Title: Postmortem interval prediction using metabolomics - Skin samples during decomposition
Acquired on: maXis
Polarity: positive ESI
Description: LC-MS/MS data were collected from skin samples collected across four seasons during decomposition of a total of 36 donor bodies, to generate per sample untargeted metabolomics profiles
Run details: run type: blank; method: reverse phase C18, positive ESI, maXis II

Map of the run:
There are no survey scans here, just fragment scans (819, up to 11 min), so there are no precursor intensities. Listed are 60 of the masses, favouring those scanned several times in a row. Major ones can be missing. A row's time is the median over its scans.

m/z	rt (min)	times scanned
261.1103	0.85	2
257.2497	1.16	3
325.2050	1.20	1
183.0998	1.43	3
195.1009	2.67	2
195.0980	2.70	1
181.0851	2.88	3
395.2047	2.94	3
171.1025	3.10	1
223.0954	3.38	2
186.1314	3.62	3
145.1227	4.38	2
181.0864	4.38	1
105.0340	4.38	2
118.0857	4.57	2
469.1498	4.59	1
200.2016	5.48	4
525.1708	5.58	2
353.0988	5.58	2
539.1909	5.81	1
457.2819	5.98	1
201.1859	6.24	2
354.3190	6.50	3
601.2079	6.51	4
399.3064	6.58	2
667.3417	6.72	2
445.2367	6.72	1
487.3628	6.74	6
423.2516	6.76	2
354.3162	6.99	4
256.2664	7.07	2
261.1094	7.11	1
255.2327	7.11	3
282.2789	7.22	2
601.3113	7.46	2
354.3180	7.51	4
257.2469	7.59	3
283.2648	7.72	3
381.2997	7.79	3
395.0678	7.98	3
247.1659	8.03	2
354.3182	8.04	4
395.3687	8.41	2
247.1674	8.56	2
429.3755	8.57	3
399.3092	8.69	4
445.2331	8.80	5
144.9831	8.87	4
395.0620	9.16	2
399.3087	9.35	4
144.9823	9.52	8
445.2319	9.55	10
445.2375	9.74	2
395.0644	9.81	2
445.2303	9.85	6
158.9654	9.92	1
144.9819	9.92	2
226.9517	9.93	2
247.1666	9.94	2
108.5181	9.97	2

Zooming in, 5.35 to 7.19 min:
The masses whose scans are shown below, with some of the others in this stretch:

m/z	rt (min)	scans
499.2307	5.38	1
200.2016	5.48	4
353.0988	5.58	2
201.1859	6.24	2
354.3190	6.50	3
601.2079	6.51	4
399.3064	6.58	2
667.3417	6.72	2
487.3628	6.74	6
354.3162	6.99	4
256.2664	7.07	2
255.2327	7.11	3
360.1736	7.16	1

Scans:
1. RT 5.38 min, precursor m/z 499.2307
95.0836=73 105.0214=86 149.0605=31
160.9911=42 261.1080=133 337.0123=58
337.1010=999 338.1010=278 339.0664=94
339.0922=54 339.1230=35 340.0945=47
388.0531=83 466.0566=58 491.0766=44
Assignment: Ion formula probably C26H36NaO8+. Another ion of the same compound would help confirm this. Much of the strong signal is not assigned to this ion.

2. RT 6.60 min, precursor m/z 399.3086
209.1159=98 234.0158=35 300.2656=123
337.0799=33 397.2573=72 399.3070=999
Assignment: C21H44NaO5+; most likely C21H44O5 as [M+Na]+. No structure assigned. Another ion of the same compound would help confirm this.

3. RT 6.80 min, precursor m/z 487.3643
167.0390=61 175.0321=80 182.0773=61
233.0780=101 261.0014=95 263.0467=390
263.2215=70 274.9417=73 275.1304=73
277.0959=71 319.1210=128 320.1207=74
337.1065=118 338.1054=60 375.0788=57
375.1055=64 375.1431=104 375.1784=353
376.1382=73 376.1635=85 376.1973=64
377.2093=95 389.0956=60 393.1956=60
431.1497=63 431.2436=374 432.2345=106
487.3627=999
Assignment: Ion formula probably C25H52NaO7+. Another ion of the same compound would help confirm this.

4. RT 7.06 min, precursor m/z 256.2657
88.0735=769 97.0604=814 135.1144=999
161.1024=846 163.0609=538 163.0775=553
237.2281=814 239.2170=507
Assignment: Ion formula probably C16H34NO+. A better scan would help confirm this.

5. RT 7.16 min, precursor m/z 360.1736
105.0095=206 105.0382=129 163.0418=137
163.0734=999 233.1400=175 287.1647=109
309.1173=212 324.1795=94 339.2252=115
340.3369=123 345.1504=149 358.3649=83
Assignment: Formula candidates: C19H26N3O2S+ 0.19. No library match.

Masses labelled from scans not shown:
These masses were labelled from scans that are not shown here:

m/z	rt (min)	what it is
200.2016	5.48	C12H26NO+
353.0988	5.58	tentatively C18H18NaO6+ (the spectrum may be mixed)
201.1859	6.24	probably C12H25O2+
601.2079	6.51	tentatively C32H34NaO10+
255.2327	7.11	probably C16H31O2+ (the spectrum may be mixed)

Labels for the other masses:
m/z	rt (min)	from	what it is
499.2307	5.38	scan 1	tentatively C26H36NaO8+ (the spectrum may be mixed)
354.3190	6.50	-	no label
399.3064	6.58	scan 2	probably C21H44O5 [M+Na]+
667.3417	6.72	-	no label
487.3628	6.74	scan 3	tentatively C25H52NaO7+
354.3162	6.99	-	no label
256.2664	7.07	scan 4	tentatively C16H34NO+
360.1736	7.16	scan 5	no label